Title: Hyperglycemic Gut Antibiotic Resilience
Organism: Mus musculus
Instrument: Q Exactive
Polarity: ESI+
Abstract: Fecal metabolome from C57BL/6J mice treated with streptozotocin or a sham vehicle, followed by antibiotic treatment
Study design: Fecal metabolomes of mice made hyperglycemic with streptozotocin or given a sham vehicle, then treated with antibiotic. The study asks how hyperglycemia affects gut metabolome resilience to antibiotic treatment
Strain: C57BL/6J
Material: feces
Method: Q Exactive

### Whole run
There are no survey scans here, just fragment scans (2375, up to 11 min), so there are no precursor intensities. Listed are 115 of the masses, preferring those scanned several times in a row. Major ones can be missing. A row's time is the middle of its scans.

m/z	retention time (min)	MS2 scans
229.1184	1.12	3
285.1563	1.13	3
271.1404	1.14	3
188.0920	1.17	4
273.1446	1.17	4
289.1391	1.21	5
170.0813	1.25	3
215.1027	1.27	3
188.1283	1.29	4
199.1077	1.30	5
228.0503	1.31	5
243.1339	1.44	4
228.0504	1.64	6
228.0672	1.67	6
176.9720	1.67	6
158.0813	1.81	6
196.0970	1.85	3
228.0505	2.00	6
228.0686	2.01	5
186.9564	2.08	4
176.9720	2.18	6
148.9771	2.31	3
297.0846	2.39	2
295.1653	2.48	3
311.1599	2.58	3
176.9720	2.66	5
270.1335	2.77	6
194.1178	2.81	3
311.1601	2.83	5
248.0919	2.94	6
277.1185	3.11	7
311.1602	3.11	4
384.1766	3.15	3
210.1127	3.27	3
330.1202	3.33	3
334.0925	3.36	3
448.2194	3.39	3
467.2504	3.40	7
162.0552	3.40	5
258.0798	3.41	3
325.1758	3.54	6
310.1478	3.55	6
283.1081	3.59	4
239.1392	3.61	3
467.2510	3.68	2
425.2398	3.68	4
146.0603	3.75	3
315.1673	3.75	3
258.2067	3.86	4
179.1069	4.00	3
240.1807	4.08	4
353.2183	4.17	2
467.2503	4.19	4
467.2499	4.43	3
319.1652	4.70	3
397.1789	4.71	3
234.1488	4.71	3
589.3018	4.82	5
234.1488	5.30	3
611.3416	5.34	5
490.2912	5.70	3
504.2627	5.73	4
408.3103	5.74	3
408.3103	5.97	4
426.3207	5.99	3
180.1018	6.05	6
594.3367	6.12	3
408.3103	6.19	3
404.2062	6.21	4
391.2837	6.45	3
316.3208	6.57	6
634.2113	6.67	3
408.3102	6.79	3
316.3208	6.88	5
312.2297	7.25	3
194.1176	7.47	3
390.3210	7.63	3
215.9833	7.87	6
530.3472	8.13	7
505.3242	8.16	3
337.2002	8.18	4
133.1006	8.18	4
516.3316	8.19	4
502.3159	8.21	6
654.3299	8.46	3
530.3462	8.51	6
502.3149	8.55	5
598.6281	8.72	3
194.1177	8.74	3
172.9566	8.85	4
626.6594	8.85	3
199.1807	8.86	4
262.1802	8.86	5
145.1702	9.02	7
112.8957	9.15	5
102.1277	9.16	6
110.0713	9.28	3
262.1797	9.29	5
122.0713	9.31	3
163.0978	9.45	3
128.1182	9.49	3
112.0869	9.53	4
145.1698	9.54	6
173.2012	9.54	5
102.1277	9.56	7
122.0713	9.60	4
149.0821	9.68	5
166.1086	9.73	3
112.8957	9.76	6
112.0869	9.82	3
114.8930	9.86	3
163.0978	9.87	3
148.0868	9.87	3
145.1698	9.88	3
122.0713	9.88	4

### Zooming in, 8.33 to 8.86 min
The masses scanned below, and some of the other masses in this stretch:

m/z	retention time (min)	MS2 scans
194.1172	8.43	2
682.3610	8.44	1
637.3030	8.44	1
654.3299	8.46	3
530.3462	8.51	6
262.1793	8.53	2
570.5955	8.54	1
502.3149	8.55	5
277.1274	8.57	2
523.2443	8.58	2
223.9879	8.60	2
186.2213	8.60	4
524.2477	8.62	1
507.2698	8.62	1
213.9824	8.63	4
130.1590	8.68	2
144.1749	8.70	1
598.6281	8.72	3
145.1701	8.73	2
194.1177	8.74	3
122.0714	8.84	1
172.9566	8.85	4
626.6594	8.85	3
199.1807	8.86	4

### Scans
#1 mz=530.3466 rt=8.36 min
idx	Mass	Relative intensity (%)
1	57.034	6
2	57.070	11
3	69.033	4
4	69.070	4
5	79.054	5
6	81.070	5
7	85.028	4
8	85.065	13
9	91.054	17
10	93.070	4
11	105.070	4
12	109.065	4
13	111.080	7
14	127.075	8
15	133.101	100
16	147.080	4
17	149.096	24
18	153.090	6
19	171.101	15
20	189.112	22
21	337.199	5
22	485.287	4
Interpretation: Likely formula C31H44O6 ([M+NH4]+, ion C31H48NO6+).
Peak formulas, by exact mass:
- 485.287 = C29H41O6+ (loss of C2H7N)
- 337.199 = C19H29O5+
- 189.112 = C9H17O4+
- 171.101 = C9H15O3+
- 153.090 = C9H13O2+
- 149.096 = C10H13O+
- 147.080 = C10H11O+
- 133.101 = C10H13+
- 127.075 = C7H11O2+
- 111.080 = C7H11O+
- 91.054 = C7H7+
- 85.065 = C5H9O+
- 85.028 = C4H5O2+
- 81.070 = C6H9+
- 79.054 = C6H7+
- 69.070 = C5H9+
- 69.033 = C4H5O+
- 57.070 = C4H9+
- 57.034 = C3H5O+

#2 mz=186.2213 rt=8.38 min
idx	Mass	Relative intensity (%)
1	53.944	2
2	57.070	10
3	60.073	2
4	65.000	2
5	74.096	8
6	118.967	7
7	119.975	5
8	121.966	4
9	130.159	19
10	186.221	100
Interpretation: The ion is C12H28N+. Likely class: Organonitrogen compounds.
Peak formulas, by exact mass:
- 186.221 = C12H28N+ (precursor)
- 130.159 = C8H20N+ (loss of C4H8)
- 74.096 = C4H12N+
- 57.070 = C4H9+

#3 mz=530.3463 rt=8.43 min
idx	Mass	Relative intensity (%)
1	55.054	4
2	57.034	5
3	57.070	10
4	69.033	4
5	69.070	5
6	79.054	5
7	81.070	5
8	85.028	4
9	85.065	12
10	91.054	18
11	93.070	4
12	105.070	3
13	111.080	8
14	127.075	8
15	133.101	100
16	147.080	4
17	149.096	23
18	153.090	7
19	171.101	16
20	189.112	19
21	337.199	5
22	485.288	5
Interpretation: Likely formula C31H44O6 ([M+NH4]+, ion C31H48NO6+). Likely class: Benzene and substituted derivatives.
Peak formulas, by exact mass:
- 485.288 = C29H41O6+ (loss of C2H7N)
- 337.199 = C19H29O5+
- 189.112 = C9H17O4+
- 171.101 = C9H15O3+
- 153.090 = C9H13O2+
- 149.096 = C10H13O+
- 133.101 = C10H13+
- 127.075 = C7H11O2+
- 111.080 = C7H11O+
- 91.054 = C7H7+
- 85.065 = C5H9O+
- 85.028 = C4H5O2+
- 81.070 = C6H9+
- 79.054 = C6H7+
- 69.070 = C5H9+
- 57.070 = C4H9+
- 57.034 = C3H5O+

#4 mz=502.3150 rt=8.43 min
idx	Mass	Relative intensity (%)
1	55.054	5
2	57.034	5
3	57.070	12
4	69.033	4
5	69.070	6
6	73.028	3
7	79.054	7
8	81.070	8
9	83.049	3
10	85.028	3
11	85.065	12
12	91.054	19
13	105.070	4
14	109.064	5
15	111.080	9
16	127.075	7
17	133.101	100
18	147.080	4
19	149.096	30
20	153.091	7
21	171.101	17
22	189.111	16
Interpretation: Level 3: C29H40O6 | [M+NH4]+ | C1(CCC)OC(c2ccc(CCC)cc2)OC2C(C(O)CO)OC(c3ccc(CCC)cc3)OC12 or isomer. Class: Benzenoids / Benzene and substituted derivatives.
Peak formulas, by exact mass:
- 189.111 = C9H17O4+
- 171.101 = C9H15O3+
- 153.091 = C9H13O2+
- 149.096 = C10H13O+
- 147.080 = C10H11O+
- 133.101 = C10H13+
- 109.064 = C7H9O+
- 105.070 = C8H9+
- 91.054 = C7H7+
- 85.065 = C5H9O+
- 79.054 = C6H7+

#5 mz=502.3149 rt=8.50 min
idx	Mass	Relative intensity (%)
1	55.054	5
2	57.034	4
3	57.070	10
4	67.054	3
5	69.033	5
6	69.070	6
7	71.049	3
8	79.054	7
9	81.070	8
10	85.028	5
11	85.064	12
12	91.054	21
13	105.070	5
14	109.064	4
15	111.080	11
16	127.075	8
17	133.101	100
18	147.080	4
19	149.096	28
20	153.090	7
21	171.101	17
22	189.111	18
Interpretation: C29H40O6, [M+NH4]+: C(O)(CO)C1OC(c2ccc(CCC)cc2)OC2C(CCC)OC(c3ccc(CCC)cc3)OC12 or an isomer (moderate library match). Class: Benzenoids > Benzene and substituted derivatives.
Peak formulas, by exact mass:
- 189.111 = C9H17O4+
- 171.101 = C9H15O3+
- 153.090 = C9H13O2+
- 149.096 = C10H13O+
- 147.080 = C10H11O+
- 133.101 = C10H13+
- 109.064 = C7H9O+
- 105.070 = C8H9+
- 91.054 = C7H7+
- 85.064 = C5H9O+
- 79.054 = C6H7+

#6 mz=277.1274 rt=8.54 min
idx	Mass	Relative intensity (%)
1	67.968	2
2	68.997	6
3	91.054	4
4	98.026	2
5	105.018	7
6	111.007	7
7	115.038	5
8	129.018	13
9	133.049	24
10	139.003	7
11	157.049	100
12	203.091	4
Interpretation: C12H20O7, seen as [M+H]+. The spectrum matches Triethyl citrate, OC(CC(=O)OCC)(CC(=O)OCC)C(=O)OCC (MSI level 2). No standard was run, so an isomer is possible. Belongs to Organic acids and derivatives > Carboxylic acids and derivatives.
Peak formulas, by exact mass:
- 203.091 = C9H15O5+ (loss of C3H6O2)
- 157.049 = C7H9O4+
- 133.049 = C5H9O4+
- 129.018 = C5H5O4+
- 115.038 = C5H7O3+
- 111.007 = C5H3O3+
- 105.018 = C3H5O4+
- 68.997 = C3HO2+

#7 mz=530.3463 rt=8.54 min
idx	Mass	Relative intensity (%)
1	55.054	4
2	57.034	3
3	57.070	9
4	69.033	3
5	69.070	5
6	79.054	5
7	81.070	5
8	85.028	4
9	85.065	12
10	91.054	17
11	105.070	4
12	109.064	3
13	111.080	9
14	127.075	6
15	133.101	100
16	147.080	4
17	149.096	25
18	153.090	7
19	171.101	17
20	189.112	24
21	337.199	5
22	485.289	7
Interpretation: Likely formula C31H44O6 ([M+NH4]+, ion C31H48NO6+).
Peak formulas, by exact mass:
- 485.289 = C29H41O6+ (loss of C2H7N)
- 337.199 = C19H29O5+
- 189.112 = C9H17O4+
- 171.101 = C9H15O3+
- 153.090 = C9H13O2+
- 149.096 = C10H13O+
- 147.080 = C10H11O+
- 133.101 = C10H13+
- 127.075 = C7H11O2+
- 111.080 = C7H11O+
- 91.054 = C7H7+
- 85.065 = C5H9O+
- 81.070 = C6H9+
- 79.054 = C6H7+
- 69.070 = C5H9+
- 57.070 = C4H9+

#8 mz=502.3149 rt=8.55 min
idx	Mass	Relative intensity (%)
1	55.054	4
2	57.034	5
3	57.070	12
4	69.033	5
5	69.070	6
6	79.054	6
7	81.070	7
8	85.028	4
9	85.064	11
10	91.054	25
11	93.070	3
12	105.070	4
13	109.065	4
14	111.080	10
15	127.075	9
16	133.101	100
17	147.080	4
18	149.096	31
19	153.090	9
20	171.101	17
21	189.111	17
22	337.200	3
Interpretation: Level 3: C29H40O6 | [M+NH4]+ | CCCc1ccc(C2OC(C(O)CO)C3OC(c4ccc(CCC)cc4)OC(CCC)C3O2)cc1 or isomer. Class: Benzene and substituted derivatives.
Peak formulas, by exact mass:
- 189.111 = C9H17O4+
- 171.101 = C9H15O3+
- 153.090 = C9H13O2+
- 149.096 = C10H13O+
- 147.080 = C10H11O+
- 133.101 = C10H13+
- 109.065 = C7H9O+
- 105.070 = C8H9+
- 91.054 = C7H7+
- 85.064 = C5H9O+
- 79.054 = C6H7+

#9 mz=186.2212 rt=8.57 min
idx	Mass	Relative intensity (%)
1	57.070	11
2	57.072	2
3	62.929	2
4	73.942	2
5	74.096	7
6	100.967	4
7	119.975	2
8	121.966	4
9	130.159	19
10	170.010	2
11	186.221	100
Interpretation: The ion is C12H28N+. Likely class: Organonitrogen compounds.
Peak formulas, by exact mass:
- 186.221 = C12H28N+ (precursor)
- 130.159 = C8H20N+ (loss of C4H8)
- 74.096 = C4H12N+
- 57.070 = C4H9+

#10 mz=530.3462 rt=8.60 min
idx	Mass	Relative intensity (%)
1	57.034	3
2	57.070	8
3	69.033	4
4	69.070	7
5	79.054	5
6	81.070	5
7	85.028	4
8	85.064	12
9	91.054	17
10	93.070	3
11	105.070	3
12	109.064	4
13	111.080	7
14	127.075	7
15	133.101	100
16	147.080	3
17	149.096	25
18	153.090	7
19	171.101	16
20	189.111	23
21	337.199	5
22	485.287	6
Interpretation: Likely formula C31H44O6 ([M+NH4]+, ion C31H48NO6+). Likely class: Benzene and substituted derivatives.
Peak formulas, by exact mass:
- 485.287 = C29H41O6+ (loss of C2H7N)
- 337.199 = C19H29O5+
- 189.111 = C9H17O4+
- 171.101 = C9H15O3+
- 153.090 = C9H13O2+
- 149.096 = C10H13O+
- 133.101 = C10H13+
- 127.075 = C7H11O2+
- 111.080 = C7H11O+
- 91.054 = C7H7+
- 85.064 = C5H9O+
- 85.028 = C4H5O2+
- 81.070 = C6H9+
- 79.054 = C6H7+
- 69.070 = C5H9+
- 69.033 = C4H5O+
- 57.070 = C4H9+

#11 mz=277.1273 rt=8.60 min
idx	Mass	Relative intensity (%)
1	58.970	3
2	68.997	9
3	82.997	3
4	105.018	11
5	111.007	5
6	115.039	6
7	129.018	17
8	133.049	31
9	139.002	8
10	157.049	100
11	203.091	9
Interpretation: C12H20O7, seen as [M+H]+. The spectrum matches Triethyl citrate, CCOC(=O)CC(O)(CC(=O)OCC)C(=O)OCC (MSI level 2).
Peak formulas, by exact mass:
- 203.091 = C9H15O5+ (loss of C3H6O2)
- 157.049 = C7H9O4+
- 133.049 = C5H9O4+
- 129.018 = C5H5O4+
- 115.039 = C5H7O3+
- 111.007 = C5H3O3+
- 105.018 = C3H5O4+
- 68.997 = C3HO2+

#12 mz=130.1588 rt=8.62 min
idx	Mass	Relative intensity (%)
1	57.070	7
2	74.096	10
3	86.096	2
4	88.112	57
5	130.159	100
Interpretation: The ion is C8H20N+. Likely class: Organonitrogen compounds. Possibly formed in the source.
Peak formulas, by exact mass:
- 130.159 = C8H20N+ (precursor)
- 88.112 = C5H14N+ (loss of C3H6)
- 74.096 = C4H12N+ (loss of C4H8)
- 57.070 = C4H9+ (loss of C4H11N)

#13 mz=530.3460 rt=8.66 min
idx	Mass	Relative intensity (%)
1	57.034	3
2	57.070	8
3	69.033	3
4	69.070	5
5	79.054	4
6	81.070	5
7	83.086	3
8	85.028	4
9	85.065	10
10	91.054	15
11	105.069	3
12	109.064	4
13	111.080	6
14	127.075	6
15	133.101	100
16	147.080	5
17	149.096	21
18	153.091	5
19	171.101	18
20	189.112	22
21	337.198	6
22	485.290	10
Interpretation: Likely formula C31H44O6 ([M+NH4]+, ion C31H48NO6+).
Peak formulas, by exact mass:
- 485.290 = C29H41O6+ (loss of C2H7N)
- 189.112 = C9H17O4+
- 171.101 = C9H15O3+
- 153.091 = C9H13O2+
- 149.096 = C10H13O+
- 147.080 = C10H11O+
- 133.101 = C10H13+
- 127.075 = C7H11O2+
- 111.080 = C7H11O+
- 91.054 = C7H7+
- 85.065 = C5H9O+
- 81.070 = C6H9+
- 69.070 = C5H9+
- 57.070 = C4H9+

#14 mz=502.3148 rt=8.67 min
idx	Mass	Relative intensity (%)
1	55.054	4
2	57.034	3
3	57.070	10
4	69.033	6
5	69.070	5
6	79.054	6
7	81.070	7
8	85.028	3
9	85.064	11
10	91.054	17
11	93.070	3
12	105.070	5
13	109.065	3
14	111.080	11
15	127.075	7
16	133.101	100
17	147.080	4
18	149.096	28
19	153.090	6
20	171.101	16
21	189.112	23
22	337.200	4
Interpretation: C29H40O6, [M+NH4]+: CCCc1ccc(C2OC(C(O)CO)C3OC(c4ccc(CCC)cc4)OC(CCC)C3O2)cc1 or an isomer (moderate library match). Belongs to Benzene and substituted derivatives.
Peak formulas, by exact mass:
- 189.112 = C9H17O4+
- 171.101 = C9H15O3+
- 153.090 = C9H13O2+
- 149.096 = C10H13O+
- 147.080 = C10H11O+
- 133.101 = C10H13+
- 109.065 = C7H9O+
- 105.070 = C8H9+
- 91.054 = C7H7+
- 85.064 = C5H9O+
- 79.054 = C6H7+

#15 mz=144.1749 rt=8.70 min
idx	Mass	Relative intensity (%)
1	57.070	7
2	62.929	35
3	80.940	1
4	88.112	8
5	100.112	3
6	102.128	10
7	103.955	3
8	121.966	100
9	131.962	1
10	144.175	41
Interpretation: Tentative composition C9H22N+. Much of the strong signal is not assigned to this ion.

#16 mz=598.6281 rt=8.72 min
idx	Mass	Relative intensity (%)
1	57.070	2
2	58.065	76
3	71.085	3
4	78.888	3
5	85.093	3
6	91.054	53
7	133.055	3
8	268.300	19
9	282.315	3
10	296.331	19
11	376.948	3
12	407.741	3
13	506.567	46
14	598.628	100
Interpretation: Likely formula C42H80N ([M]+, ion C42H80N+). Likely class: Benzene and substituted derivatives.
Ranked candidates for C42H80N [M]+:
- 0.19 CCCCCCCCCCCCCCCCCC[N+](C)(CCCCCCCCCCCCCCCC)Cc1ccccc1 (in silico)
- 0.07 benzyl-di(heptadecyl)-methylazanium, CCCCCCCCCCCCCCCCC[N+](C)(CCCCCCCCCCCCCCCCC)Cc1ccccc1
- 0.74 other
Peak formulas, by exact mass:
- 598.628 = C42H80N+ (precursor)
- 506.567 = C35H72N+ (loss of C7H8)
- 296.331 = C20H42N+
- 282.315 = C19H40N+
- 268.300 = C18H38N+
- 91.054 = C7H7+
- 58.065 = C3H8N+

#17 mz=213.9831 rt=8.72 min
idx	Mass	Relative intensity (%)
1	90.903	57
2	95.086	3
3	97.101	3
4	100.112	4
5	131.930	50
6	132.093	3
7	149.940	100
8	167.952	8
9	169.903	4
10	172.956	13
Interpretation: Likely inorganic or metal-containing ion.

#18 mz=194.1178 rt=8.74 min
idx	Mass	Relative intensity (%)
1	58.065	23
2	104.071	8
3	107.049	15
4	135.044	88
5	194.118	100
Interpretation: [M]+ of C11H16NO2; best candidate, uncertain: (4-carboxyphenyl)methyl-trimethylazanium, C[N+](C)(C)Cc1ccc(C(=O)O)cc1.
Ranked candidates for C11H16NO2 [M]+:
- 0.58 (4-carboxyphenyl)methyl-trimethylazanium, C[N+](C)(C)Cc1ccc(C(=O)O)cc1
- 0.06 (3-carboxyphenyl)methyl-trimethylazanium, C[N+](C)(C)Cc1cccc(C(=O)O)c1
- 0.36 other
Peak formulas, by exact mass:
- 194.118 = C11H16NO2+ (precursor)
- 135.044 = C8H7O2+ (loss of C3H9N)
- 107.049 = C7H7O+ (loss of C4H9NO)
- 104.071 = C4H10NO2+ (loss of C7H6)
- 58.065 = C3H8N+

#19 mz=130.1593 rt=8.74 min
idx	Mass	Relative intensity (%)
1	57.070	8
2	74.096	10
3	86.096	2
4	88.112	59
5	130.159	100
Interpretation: The ion is C8H20N+. Likely class: Organonitrogen compounds. Possibly formed in the source.
Peak formulas, by exact mass:
- 130.159 = C8H20N+ (precursor)
- 88.112 = C5H14N+ (loss of C3H6)
- 74.096 = C4H12N+ (loss of C4H8)
- 57.070 = C4H9+ (loss of C4H11N)

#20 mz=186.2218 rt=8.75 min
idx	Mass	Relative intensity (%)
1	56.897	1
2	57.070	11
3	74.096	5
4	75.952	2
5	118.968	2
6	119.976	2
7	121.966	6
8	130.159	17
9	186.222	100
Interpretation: The ion is C12H28N+.
Peak formulas, by exact mass:
- 186.222 = C12H28N+ (precursor)
- 130.159 = C8H20N+ (loss of C4H8)
- 74.096 = C4H12N+
- 57.070 = C4H9+

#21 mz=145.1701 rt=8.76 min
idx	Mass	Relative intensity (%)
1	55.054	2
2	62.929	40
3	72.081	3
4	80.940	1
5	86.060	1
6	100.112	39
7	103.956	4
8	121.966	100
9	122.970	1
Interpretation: Likely formula C8H20N2 ([M+H]+, ion C8H21N2+). Much of the strong signal is not assigned to this ion.

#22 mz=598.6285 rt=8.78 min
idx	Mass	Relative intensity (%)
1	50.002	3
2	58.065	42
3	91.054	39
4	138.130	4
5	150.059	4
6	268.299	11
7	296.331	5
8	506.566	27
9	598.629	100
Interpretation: Likely formula C42H80N ([M]+, ion C42H80N+).
Ranked candidates for C42H80N [M]+:
- 0.19 CCCCCCCCCCCCCCCCCC[N+](C)(CCCCCCCCCCCCCCCC)Cc1ccccc1 (in silico)
- 0.07 benzyl-di(heptadecyl)-methylazanium, CCCCCCCCCCCCCCCCC[N+](C)(CCCCCCCCCCCCCCCCC)Cc1ccccc1
- 0.74 other
Peak formulas, by exact mass:
- 598.629 = C42H80N+ (precursor)
- 506.566 = C35H72N+ (loss of C7H8)
- 296.331 = C20H42N+
- 268.299 = C18H38N+
- 91.054 = C7H7+
- 58.065 = C3H8N+
- 50.002 = C3N+

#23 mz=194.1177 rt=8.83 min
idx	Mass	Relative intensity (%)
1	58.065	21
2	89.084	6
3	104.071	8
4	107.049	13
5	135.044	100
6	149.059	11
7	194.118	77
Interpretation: [M]+ of C11H16NO2; best candidate, uncertain: (4-carboxyphenyl)methyl-trimethylazanium, C[N+](C)(C)Cc1ccc(C(=O)O)cc1.
Ranked candidates for C11H16NO2 [M]+:
- 0.57 (4-carboxyphenyl)methyl-trimethylazanium, C[N+](C)(C)Cc1ccc(C(=O)O)cc1
- 0.06 (3-carboxyphenyl)methyl-trimethylazanium, C[N+](C)(C)Cc1cccc(C(=O)O)c1
- 0.37 other
Peak formulas, by exact mass:
- 194.118 = C11H16NO2+ (precursor)
- 149.059 = C9H9O2+ (loss of C2H7N)
- 135.044 = C8H7O2+ (loss of C3H9N)
- 107.049 = C7H7O+ (loss of C4H9NO)
- 104.071 = C4H10NO2+ (loss of C7H6)
- 58.065 = C3H8N+

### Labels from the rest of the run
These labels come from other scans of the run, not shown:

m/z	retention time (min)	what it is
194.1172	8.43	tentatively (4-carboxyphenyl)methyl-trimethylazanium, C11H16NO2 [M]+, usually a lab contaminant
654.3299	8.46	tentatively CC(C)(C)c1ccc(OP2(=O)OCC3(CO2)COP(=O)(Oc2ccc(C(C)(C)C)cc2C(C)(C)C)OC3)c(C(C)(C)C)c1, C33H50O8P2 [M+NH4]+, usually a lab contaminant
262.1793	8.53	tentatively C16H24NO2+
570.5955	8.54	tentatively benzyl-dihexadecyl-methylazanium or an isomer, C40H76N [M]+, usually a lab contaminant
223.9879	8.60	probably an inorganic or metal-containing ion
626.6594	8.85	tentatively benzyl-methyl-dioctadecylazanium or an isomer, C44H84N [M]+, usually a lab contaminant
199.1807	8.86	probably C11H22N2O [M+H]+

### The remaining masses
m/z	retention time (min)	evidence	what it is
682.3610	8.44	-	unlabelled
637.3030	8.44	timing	probably [M+H]+ of the molecule that gives 654.3299 (C33H50O8P2), usually a lab contaminant
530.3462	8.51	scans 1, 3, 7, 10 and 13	probably C31H44O6 [M+NH4]+
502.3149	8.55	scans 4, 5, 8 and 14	tentatively CCCc1ccc(C2OC(C(O)CO)C3OC(c4ccc(CCC)cc4)OC(CCC)C3O2)cc1 or an isomer, C29H40O6 [M+NH4]+
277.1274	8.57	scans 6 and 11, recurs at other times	putatively Triethyl citrate, C12H20O7 [M+H]+, usually a lab contaminant (perhaps background, or a peak's tail)
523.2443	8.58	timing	probably [M+K]+ of the molecule that gives 502.3149 (C29H40O6)
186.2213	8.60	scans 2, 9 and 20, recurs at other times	C12H28N+ (perhaps background, or a peak's tail)
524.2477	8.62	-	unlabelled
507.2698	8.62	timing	probably [M+Na]+ of the molecule that gives 502.3149 (C29H40O6)
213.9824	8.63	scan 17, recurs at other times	probably an inorganic or metal-containing ion (perhaps background, or a peak's tail)
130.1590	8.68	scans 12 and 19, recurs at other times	C8H20N+ (perhaps background, or a peak's tail)
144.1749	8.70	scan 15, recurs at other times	tentatively C9H22N+ (the spectrum may be mixed) (perhaps background, or a peak's tail)
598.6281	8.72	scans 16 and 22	probably C42H80N [M]+
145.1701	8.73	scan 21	probably C8H20N2 [M+H]+ (the spectrum may be mixed)
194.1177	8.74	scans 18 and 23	tentatively (4-carboxyphenyl)methyl-trimethylazanium, C11H16NO2 [M]+, usually a lab contaminant
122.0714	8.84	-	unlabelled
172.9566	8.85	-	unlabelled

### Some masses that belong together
- At 8.46 min, 2 masses probably come from one molecule, tentatively CC(C)(C)c1ccc(OP2(=O)OCC3(CO2)COP(=O)(Oc2ccc(C(C)(C)C)cc2C(C)(C)C)OC3)c(C(C)(C)C)c1 (C33H50O8P2), usually a lab contaminant: 654.3299 [M+NH4]+ and 637.3030 [M+H]+.
- At 8.55 min, 3 masses probably come from one molecule, tentatively CCCc1ccc(C2OC(C(O)CO)C3OC(c4ccc(CCC)cc4)OC(CCC)C3O2)cc1 or an isomer (C29H40O6): 502.3149 [M+NH4]+, 507.2698 [M+Na]+ and 523.2443 [M+K]+.